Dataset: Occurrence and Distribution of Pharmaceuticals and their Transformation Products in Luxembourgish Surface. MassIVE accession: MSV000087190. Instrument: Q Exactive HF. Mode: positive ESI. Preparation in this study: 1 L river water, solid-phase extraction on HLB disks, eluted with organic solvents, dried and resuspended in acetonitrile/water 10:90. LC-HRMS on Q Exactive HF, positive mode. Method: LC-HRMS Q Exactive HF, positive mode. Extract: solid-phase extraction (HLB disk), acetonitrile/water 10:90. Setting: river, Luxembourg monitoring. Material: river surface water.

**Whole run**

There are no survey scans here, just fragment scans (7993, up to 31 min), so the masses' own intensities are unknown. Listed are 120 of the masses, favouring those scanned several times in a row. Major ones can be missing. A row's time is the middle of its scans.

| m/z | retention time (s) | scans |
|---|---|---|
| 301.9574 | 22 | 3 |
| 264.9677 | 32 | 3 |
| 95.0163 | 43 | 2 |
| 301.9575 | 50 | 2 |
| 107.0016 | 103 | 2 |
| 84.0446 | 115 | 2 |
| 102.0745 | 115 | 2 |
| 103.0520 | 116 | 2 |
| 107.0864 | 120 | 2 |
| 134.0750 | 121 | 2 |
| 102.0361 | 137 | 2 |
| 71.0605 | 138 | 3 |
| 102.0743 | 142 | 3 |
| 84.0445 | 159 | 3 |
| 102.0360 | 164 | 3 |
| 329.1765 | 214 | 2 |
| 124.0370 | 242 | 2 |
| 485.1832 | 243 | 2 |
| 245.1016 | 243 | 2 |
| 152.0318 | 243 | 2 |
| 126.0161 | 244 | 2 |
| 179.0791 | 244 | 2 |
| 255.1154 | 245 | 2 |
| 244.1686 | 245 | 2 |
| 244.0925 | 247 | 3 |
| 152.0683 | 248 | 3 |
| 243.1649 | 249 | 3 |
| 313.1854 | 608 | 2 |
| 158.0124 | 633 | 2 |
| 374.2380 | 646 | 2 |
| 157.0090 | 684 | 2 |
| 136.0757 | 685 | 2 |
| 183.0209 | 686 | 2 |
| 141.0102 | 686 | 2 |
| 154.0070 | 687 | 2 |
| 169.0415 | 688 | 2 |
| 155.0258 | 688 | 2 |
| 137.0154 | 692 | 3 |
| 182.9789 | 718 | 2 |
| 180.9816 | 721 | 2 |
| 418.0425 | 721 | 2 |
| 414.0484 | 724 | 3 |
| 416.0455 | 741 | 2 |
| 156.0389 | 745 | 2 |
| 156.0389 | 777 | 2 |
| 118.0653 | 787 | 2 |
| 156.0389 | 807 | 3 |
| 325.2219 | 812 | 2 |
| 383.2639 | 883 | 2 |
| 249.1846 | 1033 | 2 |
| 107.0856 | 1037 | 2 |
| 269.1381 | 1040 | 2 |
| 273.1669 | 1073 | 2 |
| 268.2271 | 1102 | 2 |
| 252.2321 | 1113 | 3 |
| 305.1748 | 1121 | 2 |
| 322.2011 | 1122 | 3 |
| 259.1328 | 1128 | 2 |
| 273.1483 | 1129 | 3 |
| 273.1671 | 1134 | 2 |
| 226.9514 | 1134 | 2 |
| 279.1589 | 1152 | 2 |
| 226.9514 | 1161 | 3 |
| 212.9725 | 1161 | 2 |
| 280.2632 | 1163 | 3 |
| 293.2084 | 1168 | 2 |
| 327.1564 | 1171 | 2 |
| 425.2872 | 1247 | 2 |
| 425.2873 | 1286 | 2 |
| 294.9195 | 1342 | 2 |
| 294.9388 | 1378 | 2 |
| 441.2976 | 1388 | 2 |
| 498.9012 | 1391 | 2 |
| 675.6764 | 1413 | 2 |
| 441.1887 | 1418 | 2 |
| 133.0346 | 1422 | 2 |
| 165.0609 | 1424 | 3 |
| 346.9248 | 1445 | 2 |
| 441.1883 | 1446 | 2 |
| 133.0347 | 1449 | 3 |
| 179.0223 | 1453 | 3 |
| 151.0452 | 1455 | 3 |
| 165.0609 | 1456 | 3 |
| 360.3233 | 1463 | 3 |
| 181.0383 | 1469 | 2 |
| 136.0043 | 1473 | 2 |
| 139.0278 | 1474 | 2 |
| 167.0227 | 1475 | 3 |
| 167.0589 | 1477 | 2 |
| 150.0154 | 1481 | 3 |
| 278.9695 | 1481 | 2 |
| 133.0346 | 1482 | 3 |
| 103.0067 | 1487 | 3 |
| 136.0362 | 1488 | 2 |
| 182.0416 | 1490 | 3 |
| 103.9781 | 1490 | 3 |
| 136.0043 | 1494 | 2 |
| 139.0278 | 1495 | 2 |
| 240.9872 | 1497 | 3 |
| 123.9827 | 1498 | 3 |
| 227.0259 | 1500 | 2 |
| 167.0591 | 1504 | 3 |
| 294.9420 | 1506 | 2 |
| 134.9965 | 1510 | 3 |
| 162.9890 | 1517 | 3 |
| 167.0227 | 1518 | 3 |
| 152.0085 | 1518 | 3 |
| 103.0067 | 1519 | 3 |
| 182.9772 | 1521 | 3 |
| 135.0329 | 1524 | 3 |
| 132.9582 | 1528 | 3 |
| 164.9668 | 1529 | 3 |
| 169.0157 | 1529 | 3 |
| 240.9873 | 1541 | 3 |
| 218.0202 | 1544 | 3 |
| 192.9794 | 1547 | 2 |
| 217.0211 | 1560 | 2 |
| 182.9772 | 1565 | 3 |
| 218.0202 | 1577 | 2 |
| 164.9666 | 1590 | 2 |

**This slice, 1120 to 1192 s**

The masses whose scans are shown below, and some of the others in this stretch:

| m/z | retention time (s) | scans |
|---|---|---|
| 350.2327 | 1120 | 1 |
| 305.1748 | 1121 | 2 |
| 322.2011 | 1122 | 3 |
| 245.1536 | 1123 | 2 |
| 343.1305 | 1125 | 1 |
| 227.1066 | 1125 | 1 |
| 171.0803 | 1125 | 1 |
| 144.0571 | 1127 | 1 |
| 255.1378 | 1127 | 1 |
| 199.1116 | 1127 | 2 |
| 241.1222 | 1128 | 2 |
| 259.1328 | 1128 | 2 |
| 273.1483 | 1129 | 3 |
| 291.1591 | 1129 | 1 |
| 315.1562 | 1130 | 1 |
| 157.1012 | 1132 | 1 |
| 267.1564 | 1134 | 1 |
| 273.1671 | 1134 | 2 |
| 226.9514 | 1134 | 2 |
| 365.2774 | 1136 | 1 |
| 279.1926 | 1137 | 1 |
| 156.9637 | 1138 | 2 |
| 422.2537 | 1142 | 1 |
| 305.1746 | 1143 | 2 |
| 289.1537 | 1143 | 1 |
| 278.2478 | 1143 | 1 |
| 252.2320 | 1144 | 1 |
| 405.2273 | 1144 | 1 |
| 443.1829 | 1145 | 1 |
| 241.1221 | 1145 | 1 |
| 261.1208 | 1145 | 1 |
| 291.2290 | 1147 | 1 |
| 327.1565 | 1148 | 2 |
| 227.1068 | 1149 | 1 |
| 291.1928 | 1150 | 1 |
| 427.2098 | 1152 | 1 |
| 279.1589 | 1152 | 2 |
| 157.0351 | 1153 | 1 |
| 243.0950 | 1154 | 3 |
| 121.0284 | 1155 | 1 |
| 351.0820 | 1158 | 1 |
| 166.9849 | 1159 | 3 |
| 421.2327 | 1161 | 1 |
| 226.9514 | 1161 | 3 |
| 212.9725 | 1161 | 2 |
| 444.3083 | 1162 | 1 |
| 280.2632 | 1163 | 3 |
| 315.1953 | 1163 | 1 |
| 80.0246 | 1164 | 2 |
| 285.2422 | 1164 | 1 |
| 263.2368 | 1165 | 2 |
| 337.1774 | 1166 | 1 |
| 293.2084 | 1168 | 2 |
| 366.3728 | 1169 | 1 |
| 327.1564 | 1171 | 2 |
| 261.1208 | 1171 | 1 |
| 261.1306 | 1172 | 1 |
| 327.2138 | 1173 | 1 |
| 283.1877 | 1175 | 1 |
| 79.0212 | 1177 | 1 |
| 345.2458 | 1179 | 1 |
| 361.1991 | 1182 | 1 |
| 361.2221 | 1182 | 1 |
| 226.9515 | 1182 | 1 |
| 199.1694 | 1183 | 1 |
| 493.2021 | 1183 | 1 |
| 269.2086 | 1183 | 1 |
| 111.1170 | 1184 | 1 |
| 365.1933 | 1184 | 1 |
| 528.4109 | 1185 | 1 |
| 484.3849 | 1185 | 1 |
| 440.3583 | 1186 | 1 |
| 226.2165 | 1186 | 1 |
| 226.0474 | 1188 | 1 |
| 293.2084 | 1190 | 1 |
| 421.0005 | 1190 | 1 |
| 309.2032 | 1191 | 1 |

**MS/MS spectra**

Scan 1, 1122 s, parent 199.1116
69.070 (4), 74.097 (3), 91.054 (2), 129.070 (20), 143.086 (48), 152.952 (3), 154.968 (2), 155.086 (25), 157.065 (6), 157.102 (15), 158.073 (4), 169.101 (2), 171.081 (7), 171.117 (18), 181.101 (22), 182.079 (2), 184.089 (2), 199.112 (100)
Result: The ion is C14H15O+. Confidence 1.00.
Peak assignments: 199.112 C14H15O+ (precursor) | 181.101 C14H13+ (loss of H2O) | 171.117 C13H15+ (loss of CO) | 171.081 C12H11O+ (loss of C2H4) | 157.102 C12H13+ (loss of C2H2O) | 157.065 C11H9O+ (loss of C3H6) | 155.086 C12H11+ (loss of C2H4O) | 143.086 C11H11+ (loss of C3H4O) | 129.070 C10H9+ (loss of C4H6O) | 91.054 C7H7+ (loss of C7H8O) | 69.070 C5H9+ (loss of C9H6O)

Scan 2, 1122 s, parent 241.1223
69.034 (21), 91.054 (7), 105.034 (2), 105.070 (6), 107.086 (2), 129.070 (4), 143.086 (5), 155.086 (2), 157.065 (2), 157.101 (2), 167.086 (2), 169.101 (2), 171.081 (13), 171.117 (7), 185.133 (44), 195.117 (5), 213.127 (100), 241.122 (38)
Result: The ion is C16H17O2+. Confidence 1.00.
Peak assignments: 241.122 C16H17O2+ (precursor) | 213.127 C15H17O+ (loss of CO) | 195.117 C15H15+ (loss of CH2O2) | 185.133 C14H17+ (loss of C2O2) | 171.117 C13H15+ (loss of C3H2O2) | 171.081 C12H11O+ (loss of C4H6O) | 143.086 C11H11+ (loss of C5H6O2) | 129.070 C10H9+ (loss of C6H8O2) | 105.070 C8H9+ (loss of C8H8O2) | 91.054 C7H7+ (loss of C9H10O2) | 69.034 C4H5O+ (loss of C12H12O)

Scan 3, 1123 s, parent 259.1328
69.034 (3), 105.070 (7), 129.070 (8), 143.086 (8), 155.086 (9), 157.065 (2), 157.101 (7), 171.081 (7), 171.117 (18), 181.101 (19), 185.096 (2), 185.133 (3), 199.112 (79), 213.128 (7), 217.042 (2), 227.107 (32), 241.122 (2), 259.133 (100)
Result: The ion is C16H19O3+. Confidence 1.00.
Peak assignments: 259.133 C16H19O3+ (precursor) | 227.107 C15H15O2+ (loss of CH4O) | 213.128 C15H17O+ (loss of CH2O2) | 199.112 C14H15O+ (loss of C2H4O2) | 185.133 C14H17+ (loss of C2H2O3) | 181.101 C14H13+ (loss of C2H6O3) | 171.117 C13H15+ (loss of C3H4O3) | 171.081 C12H11O+ (loss of C4H8O2) | 157.101 C12H13+ (loss of C4H6O3) | 155.086 C12H11+ (loss of C4H8O3) | 143.086 C11H11+ (loss of C5H8O3) | 129.070 C10H9+ (loss of C6H10O3) | 105.070 C8H9+ (loss of C8H10O3) | 69.034 C4H5O+ (loss of C12H14O2)

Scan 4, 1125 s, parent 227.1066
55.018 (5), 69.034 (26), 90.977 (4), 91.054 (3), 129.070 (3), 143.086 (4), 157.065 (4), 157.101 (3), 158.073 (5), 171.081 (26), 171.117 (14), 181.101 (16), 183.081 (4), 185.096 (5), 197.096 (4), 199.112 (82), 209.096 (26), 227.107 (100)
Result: The ion is C15H15O2+. Confidence 1.00.
Peak assignments: 227.107 C15H15O2+ (precursor) | 209.096 C15H13O+ (loss of H2O) | 199.112 C14H15O+ (loss of CO) | 197.096 C14H13O+ (loss of CH2O) | 185.096 C13H13O+ (loss of C2H2O) | 183.081 C13H11O+ (loss of C2H4O) | 181.101 C14H13+ (loss of CH2O2) | 171.117 C13H15+ (loss of C2O2) | 171.081 C12H11O+ (loss of C3H4O) | 157.065 C11H9O+ (loss of C4H6O) | 143.086 C11H11+ (loss of C4H4O2) | 69.034 C4H5O+ (loss of C11H10O) | 55.018 C3H3O+ (loss of C12H12O)

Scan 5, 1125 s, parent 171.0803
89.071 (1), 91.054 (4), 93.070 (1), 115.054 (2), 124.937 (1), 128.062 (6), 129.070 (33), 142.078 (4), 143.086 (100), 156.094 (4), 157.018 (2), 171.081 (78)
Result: The ion is C12H11O+. Confidence 1.00.
Peak assignments: 171.081 C12H11O+ (precursor) | 143.086 C11H11+ (loss of CO) | 129.070 C10H9+ (loss of C2H2O)

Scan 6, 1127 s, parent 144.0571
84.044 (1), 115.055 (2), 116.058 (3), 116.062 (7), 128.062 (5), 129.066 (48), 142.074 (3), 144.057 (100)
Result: Mass differences fit CO to 116.062. Fragments with one fitting formula: 115.055 C9H7+. No formula scored well. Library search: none.

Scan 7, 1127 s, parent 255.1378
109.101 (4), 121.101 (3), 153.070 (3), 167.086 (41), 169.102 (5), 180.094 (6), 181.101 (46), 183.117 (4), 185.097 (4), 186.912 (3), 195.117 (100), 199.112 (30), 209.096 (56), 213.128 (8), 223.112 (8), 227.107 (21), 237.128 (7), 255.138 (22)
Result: The ion is C17H19O2+. Confidence 0.99.
Peak assignments: 255.138 C17H19O2+ (precursor) | 237.128 C17H17O+ (loss of H2O) | 227.107 C15H15O2+ (loss of C2H4) | 223.112 C16H15O+ (loss of CH4O) | 213.128 C15H17O+ (loss of C2H2O) | 209.096 C15H13O+ (loss of C2H6O) | 199.112 C14H15O+ (loss of C3H4O) | 195.117 C15H15+ (loss of C2H4O2) | 185.097 C13H13O+ (loss of C4H6O) | 183.117 C14H15+ (loss of C3H4O2) | 181.101 C14H13+ (loss of C3H6O2) | 169.102 C13H13+ (loss of C4H6O2) | 167.086 C13H11+ (loss of C4H8O2)

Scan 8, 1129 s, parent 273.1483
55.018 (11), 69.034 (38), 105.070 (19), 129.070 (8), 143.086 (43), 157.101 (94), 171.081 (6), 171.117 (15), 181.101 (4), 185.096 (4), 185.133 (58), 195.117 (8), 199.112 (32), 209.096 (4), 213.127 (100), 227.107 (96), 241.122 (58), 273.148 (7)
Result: The ion is C17H21O3+. Confidence 0.99.
Peak assignments: 273.148 C17H21O3+ (precursor) | 241.122 C16H17O2+ (loss of CH4O) | 227.107 C15H15O2+ (loss of C2H6O) | 213.127 C15H17O+ (loss of C2H4O2) | 199.112 C14H15O+ (loss of C3H6O2) | 195.117 C15H15+ (loss of C2H6O3) | 185.133 C14H17+ (loss of C3H4O3) | 185.096 C13H13O+ (loss of C4H8O2) | 181.101 C14H13+ (loss of C3H8O3) | 171.117 C13H15+ (loss of C4H6O3) | 171.081 C12H11O+ (loss of C5H10O2) | 157.101 C12H13+ (loss of C5H8O3) | 143.086 C11H11+ (loss of C6H10O3) | 129.070 C10H9+ (loss of C7H12O3) | 105.070 C8H9+ (loss of C9H12O3) | 69.034 C4H5O+ | 55.018 C3H3O+

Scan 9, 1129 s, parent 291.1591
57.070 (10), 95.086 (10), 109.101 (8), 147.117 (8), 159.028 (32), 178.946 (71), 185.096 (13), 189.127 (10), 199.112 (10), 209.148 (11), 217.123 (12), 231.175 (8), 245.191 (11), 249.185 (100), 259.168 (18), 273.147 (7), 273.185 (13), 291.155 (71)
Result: Tentative composition C17H23O4+.

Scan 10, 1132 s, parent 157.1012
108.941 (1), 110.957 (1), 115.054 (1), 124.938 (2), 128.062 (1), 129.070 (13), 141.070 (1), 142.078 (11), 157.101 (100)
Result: The ion is C12H13+. Confidence 1.00.
Peak assignments: 157.101 C12H13+ (precursor) | 142.078 C11H10+• | 141.070 C11H9+ (loss of CH4) | 129.070 C10H9+ (loss of C2H4) | 115.054 C9H7+ (loss of C3H6)

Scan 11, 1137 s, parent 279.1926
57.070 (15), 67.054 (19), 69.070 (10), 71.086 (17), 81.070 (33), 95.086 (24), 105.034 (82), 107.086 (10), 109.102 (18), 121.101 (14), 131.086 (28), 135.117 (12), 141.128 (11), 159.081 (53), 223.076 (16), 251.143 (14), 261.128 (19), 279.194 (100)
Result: Fragments with one fitting formula: 141.128 C9H17O+, 109.102 C8H13+, 95.086 C7H11+, 81.070 C6H9+, 71.086 C5H11+, 69.070 C5H9+, 67.054 C5H7+, 57.070 C4H9+. No formula scored well. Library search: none.

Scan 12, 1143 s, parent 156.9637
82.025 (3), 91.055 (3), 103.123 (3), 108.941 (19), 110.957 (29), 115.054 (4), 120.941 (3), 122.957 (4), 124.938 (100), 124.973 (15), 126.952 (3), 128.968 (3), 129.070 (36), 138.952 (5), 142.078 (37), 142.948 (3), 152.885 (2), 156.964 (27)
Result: Reads as inorganic or metal-containing ion. Confidence 0.80.

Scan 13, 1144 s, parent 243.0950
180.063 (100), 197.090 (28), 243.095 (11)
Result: Tentatively N(6)-trifluoroacetyl-lysine, NC(CCCCNC(=O)C(F)(F)F)C(=O)O (C8H13F3N2O3, [M+H]+). Confidence 0.64. Class: Carboxylic acids and derivatives.
Peak assignments: 243.095 C8H14F3N2O3+ (precursor) | 197.090 C7H12F3N2O+ (loss of CH2O2) | 180.063 C7H9F3NO+ (loss of CH5NO2)
Candidates for C8H13F3N2O3 [M+H]+, with the chance of each: N(6)-trifluoroacetyl-lysine, NC(CCCCNC(=O)C(F)(F)F)C(=O)O 0.64 | none of these 0.36

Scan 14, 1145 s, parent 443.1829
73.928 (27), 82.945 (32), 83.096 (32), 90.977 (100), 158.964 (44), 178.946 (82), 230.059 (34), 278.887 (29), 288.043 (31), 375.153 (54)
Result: Tentative composition C23H32KO6+. This ion alone may not settle the call.

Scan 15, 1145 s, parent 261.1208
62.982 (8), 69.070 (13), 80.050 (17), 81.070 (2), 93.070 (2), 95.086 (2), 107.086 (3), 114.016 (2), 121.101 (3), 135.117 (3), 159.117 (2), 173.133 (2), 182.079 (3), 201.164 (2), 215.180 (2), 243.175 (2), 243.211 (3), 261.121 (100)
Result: Fragments with one fitting formula: 135.117 C10H15+, 121.101 C9H13+, 107.086 C8H11+, 95.086 C7H11+, 93.070 C7H9+, 81.070 C6H9+, 80.050 C5H6N+, 69.070 C5H9+. No formula scored well. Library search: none.

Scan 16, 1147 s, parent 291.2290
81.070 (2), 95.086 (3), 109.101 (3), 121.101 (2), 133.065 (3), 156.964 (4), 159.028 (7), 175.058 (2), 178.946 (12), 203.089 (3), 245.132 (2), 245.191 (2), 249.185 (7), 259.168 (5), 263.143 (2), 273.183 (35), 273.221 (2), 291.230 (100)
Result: The ion is C17H32NaO2+. This ion alone may not settle the call.

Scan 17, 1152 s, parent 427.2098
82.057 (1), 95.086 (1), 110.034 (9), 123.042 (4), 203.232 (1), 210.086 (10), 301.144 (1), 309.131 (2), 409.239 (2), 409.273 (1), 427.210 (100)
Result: Tentative composition C23H32NaO6+. Confidence 0.75.
Peak assignments: 427.210 C23H32NaO6+ (precursor) | 309.131 C14H22NaO6+ (loss of C9H10) | 301.144 C18H21O4+ (loss of C5H11NaO2) | 123.042 C5H8NaO2+ | 95.086 C7H11+

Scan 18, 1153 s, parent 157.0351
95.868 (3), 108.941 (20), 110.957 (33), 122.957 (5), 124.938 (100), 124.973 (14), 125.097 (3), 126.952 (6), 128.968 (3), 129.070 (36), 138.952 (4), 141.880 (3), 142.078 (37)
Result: Tentative composition C4H13O2S2+. This ion alone may not settle the call.

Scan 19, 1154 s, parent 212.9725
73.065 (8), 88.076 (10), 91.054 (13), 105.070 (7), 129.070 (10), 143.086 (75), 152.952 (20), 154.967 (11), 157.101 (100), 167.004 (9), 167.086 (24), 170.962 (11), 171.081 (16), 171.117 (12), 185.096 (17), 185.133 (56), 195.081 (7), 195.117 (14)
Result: Mass differences fit C2H2O to 170.962, C2H4O2 to 152.952. No formula scored well. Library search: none.

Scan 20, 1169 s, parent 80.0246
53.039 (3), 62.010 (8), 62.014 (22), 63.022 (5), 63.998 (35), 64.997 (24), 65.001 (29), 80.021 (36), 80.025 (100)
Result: The ion is C2H7OS+. The selected precursor is its M+1 isotope peak.

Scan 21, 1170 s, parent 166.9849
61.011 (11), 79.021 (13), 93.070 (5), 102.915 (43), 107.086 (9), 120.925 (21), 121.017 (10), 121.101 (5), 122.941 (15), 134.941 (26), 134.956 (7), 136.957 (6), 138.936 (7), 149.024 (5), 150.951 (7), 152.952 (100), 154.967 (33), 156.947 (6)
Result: Reads as inorganic or metal-containing ion. Confidence 0.80.

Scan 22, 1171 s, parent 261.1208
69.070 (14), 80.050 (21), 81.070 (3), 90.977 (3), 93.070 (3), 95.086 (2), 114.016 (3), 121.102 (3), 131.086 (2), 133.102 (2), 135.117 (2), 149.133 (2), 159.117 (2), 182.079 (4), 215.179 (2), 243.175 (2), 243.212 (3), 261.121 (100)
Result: Fragments with one fitting formula: 135.117 C10H15+, 133.102 C10H13+, 131.086 C10H11+, 121.102 C9H13+, 95.086 C7H11+, 93.070 C7H9+, 81.070 C6H9+, 80.050 C5H6N+, 69.070 C5H9+. No formula scored well. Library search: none.

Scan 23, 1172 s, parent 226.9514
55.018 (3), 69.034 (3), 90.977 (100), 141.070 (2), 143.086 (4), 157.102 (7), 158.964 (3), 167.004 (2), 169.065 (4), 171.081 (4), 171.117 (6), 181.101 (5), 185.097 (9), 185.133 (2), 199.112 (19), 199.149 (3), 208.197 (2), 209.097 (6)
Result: Reads as salt cluster ion. Confidence 0.97.

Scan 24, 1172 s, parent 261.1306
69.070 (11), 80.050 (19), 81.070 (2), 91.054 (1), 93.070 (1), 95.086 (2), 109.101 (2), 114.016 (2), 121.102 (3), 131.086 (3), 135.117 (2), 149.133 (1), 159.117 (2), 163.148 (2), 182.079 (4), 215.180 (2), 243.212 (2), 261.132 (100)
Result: Fragments with one fitting formula: 163.148 C12H19+, 159.117 C12H15+, 149.133 C11H17+, 135.117 C10H15+, 131.086 C10H11+, 121.102 C9H13+, 109.101 C8H13+, 95.086 C7H11+, 93.070 C7H9+, 91.054 C7H7+, 81.070 C6H9+, 80.050 C5H6N+, 69.070 C5H9+. No formula scored well. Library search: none.

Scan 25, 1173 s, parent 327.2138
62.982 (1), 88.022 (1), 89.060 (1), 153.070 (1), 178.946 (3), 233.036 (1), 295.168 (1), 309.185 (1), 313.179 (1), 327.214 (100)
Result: Tentative composition C16H32NaO5+. This ion alone may not settle the call.

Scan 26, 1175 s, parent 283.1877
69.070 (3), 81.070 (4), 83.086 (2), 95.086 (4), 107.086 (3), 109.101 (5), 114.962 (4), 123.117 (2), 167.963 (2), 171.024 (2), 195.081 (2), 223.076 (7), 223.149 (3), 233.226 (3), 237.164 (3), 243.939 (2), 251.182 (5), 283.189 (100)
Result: Fragments with one fitting formula: 83.086 C6H11+, 81.070 C6H9+, 69.070 C5H9+. No formula scored well. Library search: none.

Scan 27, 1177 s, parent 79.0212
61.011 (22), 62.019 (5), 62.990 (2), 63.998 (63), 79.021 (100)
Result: C2H6OS, seen as [M+H]+; assigned to Dimethyl sulfoxide, C[S+](C)[O-]. Confidence 0.90.
Peak assignments: 79.021 C2H7OS+ (precursor) | 61.011 C2H5S+ (loss of H2O)
Candidates for C2H6OS [M+H]+, with the chance of each: Dimethyl sulfoxide, C[S+](C)[O-] 0.90 | none of these 0.10

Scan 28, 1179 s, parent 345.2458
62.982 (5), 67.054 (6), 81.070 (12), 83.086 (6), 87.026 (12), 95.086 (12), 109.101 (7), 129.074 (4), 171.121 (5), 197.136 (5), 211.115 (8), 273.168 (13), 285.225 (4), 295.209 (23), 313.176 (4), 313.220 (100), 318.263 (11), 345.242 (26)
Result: Mass differences fit CH4O to 313.220. Fragments with one fitting formula: 109.101 C8H13+, 95.086 C7H11+, 83.086 C6H11+, 81.070 C6H9+, 67.054 C5H7+. Candidate ion formulas, none certain: C19H37O3S+ 0.16. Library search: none.

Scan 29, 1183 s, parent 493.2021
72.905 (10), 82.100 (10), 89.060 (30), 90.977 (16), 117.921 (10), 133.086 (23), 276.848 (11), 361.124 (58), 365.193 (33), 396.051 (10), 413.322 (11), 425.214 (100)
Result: Fragments with one fitting formula: 133.086 C6H13O3+, 89.060 C4H9O2+. Commonly read as 133.086 (polyethylene glycol unit), 89.060 (polyethylene glycol unit), though other structures fit. Candidate ion formulas, none certain: C20H33N2O12+ 0.25. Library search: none.

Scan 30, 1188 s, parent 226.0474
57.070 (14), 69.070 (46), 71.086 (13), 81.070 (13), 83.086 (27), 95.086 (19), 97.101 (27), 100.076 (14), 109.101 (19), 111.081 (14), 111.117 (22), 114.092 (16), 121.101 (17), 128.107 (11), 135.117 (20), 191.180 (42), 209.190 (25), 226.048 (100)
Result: Fragments with one fitting formula: 114.092 C6H12NO+, 100.076 C5H10NO+, 71.086 C5H11+, 69.070 C5H9+, 57.070 C4H9+. No formula scored well. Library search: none.

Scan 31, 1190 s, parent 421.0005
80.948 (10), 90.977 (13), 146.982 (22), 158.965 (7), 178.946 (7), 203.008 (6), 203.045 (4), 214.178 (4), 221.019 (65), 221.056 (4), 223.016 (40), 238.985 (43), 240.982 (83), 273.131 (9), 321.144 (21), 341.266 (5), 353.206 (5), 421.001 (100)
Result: [M+Na]+ of C12H19Cl3O8; a weak lead is Sucralose, OCC1OC(OC2(CCl)OC(CCl)C(O)C2O)C(O)C(O)C1Cl or something close to it. The selected precursor is its M+2 isotope peak. Confidence 0.58.

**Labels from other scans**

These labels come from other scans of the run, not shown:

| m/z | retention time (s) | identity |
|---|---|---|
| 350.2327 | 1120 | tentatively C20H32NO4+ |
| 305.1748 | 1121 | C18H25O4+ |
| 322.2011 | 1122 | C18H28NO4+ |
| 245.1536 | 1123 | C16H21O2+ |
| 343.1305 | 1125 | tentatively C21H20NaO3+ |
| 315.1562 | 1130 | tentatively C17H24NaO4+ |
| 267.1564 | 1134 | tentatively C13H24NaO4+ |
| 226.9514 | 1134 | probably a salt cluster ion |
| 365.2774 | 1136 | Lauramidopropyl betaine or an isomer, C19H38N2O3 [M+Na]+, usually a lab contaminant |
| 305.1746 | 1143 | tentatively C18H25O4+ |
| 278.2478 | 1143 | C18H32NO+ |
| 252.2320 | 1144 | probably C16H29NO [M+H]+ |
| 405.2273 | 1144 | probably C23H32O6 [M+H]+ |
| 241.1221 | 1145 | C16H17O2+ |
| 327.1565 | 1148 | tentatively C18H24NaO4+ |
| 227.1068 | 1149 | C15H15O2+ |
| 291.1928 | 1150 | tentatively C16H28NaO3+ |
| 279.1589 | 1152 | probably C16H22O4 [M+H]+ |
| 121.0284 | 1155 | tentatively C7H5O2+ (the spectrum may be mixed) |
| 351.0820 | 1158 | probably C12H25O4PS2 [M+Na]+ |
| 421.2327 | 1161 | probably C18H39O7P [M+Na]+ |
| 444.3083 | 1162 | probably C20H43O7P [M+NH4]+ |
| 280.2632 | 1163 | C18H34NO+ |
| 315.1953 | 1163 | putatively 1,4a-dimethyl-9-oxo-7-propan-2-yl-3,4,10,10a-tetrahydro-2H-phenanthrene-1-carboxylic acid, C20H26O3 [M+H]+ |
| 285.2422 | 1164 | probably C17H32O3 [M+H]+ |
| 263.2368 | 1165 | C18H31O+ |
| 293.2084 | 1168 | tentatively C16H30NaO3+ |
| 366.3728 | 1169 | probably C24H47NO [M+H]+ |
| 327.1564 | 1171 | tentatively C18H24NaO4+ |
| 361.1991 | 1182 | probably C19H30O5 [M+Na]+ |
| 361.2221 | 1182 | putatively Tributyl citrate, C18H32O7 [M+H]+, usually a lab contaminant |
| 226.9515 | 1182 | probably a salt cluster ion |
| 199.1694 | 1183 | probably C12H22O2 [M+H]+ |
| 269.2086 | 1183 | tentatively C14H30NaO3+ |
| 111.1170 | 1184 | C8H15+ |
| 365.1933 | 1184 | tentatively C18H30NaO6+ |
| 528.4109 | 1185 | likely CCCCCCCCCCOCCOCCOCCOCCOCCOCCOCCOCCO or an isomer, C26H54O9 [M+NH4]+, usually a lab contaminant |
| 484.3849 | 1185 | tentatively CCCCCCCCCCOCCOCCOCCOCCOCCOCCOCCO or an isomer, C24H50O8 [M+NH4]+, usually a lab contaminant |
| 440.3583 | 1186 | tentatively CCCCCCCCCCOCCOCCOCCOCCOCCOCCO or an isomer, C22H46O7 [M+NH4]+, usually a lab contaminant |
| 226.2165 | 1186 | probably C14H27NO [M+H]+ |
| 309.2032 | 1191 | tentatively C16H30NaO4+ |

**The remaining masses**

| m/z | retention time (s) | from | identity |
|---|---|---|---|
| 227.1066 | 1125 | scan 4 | C15H15O2+ |
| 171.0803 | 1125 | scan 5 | C12H11O+ |
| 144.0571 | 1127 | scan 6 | no label |
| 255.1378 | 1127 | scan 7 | C17H19O2+ |
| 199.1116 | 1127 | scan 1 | C14H15O+ |
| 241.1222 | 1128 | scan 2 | C16H17O2+ |
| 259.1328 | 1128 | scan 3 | C16H19O3+ |
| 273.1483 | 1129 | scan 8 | C17H21O3+ |
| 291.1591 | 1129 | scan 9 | tentatively C17H23O4+ |
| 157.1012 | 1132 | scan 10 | C12H13+ |
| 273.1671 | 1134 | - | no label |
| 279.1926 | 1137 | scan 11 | no label |
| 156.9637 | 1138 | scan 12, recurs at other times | probably an inorganic or metal-containing ion (perhaps background, or a peak's tail) |
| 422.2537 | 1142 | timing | probably [M+NH4]+ of the molecule that gives 405.2273 (C23H32O6) |
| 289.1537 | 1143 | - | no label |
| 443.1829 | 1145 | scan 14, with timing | probably [M+K]+ of the molecule that gives 405.2273 (C23H32O6) |
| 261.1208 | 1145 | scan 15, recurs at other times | no label (perhaps background, or a peak's tail) |
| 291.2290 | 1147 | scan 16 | probably C17H32NaO2+ |
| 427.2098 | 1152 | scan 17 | tentatively C23H32NaO6+ |
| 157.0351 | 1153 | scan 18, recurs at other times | tentatively C4H13O2S2+ (perhaps background, or a peak's tail) |
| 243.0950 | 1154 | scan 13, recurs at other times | tentatively N(6)-trifluoroacetyl-lysine, C8H13F3N2O3 [M+H]+ (perhaps background, or a peak's tail) |
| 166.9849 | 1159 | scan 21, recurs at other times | probably an inorganic or metal-containing ion (perhaps background, or a peak's tail) |
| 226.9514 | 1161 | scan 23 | probably a salt cluster ion |
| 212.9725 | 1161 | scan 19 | no label |
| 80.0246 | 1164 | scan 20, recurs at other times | perhaps an isotope peak of C2H7OS+ (perhaps background, or a peak's tail) |
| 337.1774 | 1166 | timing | probably [M+Na]+ of the molecule that gives 315.1953 (C20H26O3) |
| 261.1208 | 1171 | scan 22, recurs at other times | no label (perhaps background, or a peak's tail) |
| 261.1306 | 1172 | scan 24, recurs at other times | no label (perhaps background, or a peak's tail) |
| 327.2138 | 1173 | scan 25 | tentatively C16H32NaO5+ |
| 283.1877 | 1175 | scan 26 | no label |
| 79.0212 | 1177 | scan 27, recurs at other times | Dimethyl sulfoxide, C2H6OS [M+H]+, usually a lab contaminant (perhaps background, or a peak's tail) |
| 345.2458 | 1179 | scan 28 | no label |
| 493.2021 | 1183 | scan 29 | no label |
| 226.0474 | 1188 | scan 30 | no label |
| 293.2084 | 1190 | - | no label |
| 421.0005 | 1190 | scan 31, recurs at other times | perhaps an isotope peak of C12H19Cl3NaO8+ (perhaps background, or a peak's tail) |

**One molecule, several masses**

- At 1144 s, 3 masses probably come from one molecule, C23H32O6: 405.2273 [M+H]+, 422.2537 [M+NH4]+ and 443.1829 [M+K]+.
- At 1163 s, 2 masses probably come from one molecule, putatively 1,4a-dimethyl-9-oxo-7-propan-2-yl-3,4,10,10a-tetrahydro-2H-phenanthrene-1-carboxylic acid (C20H26O3): 315.1953 [M+H]+ and 337.1774 [M+Na]+.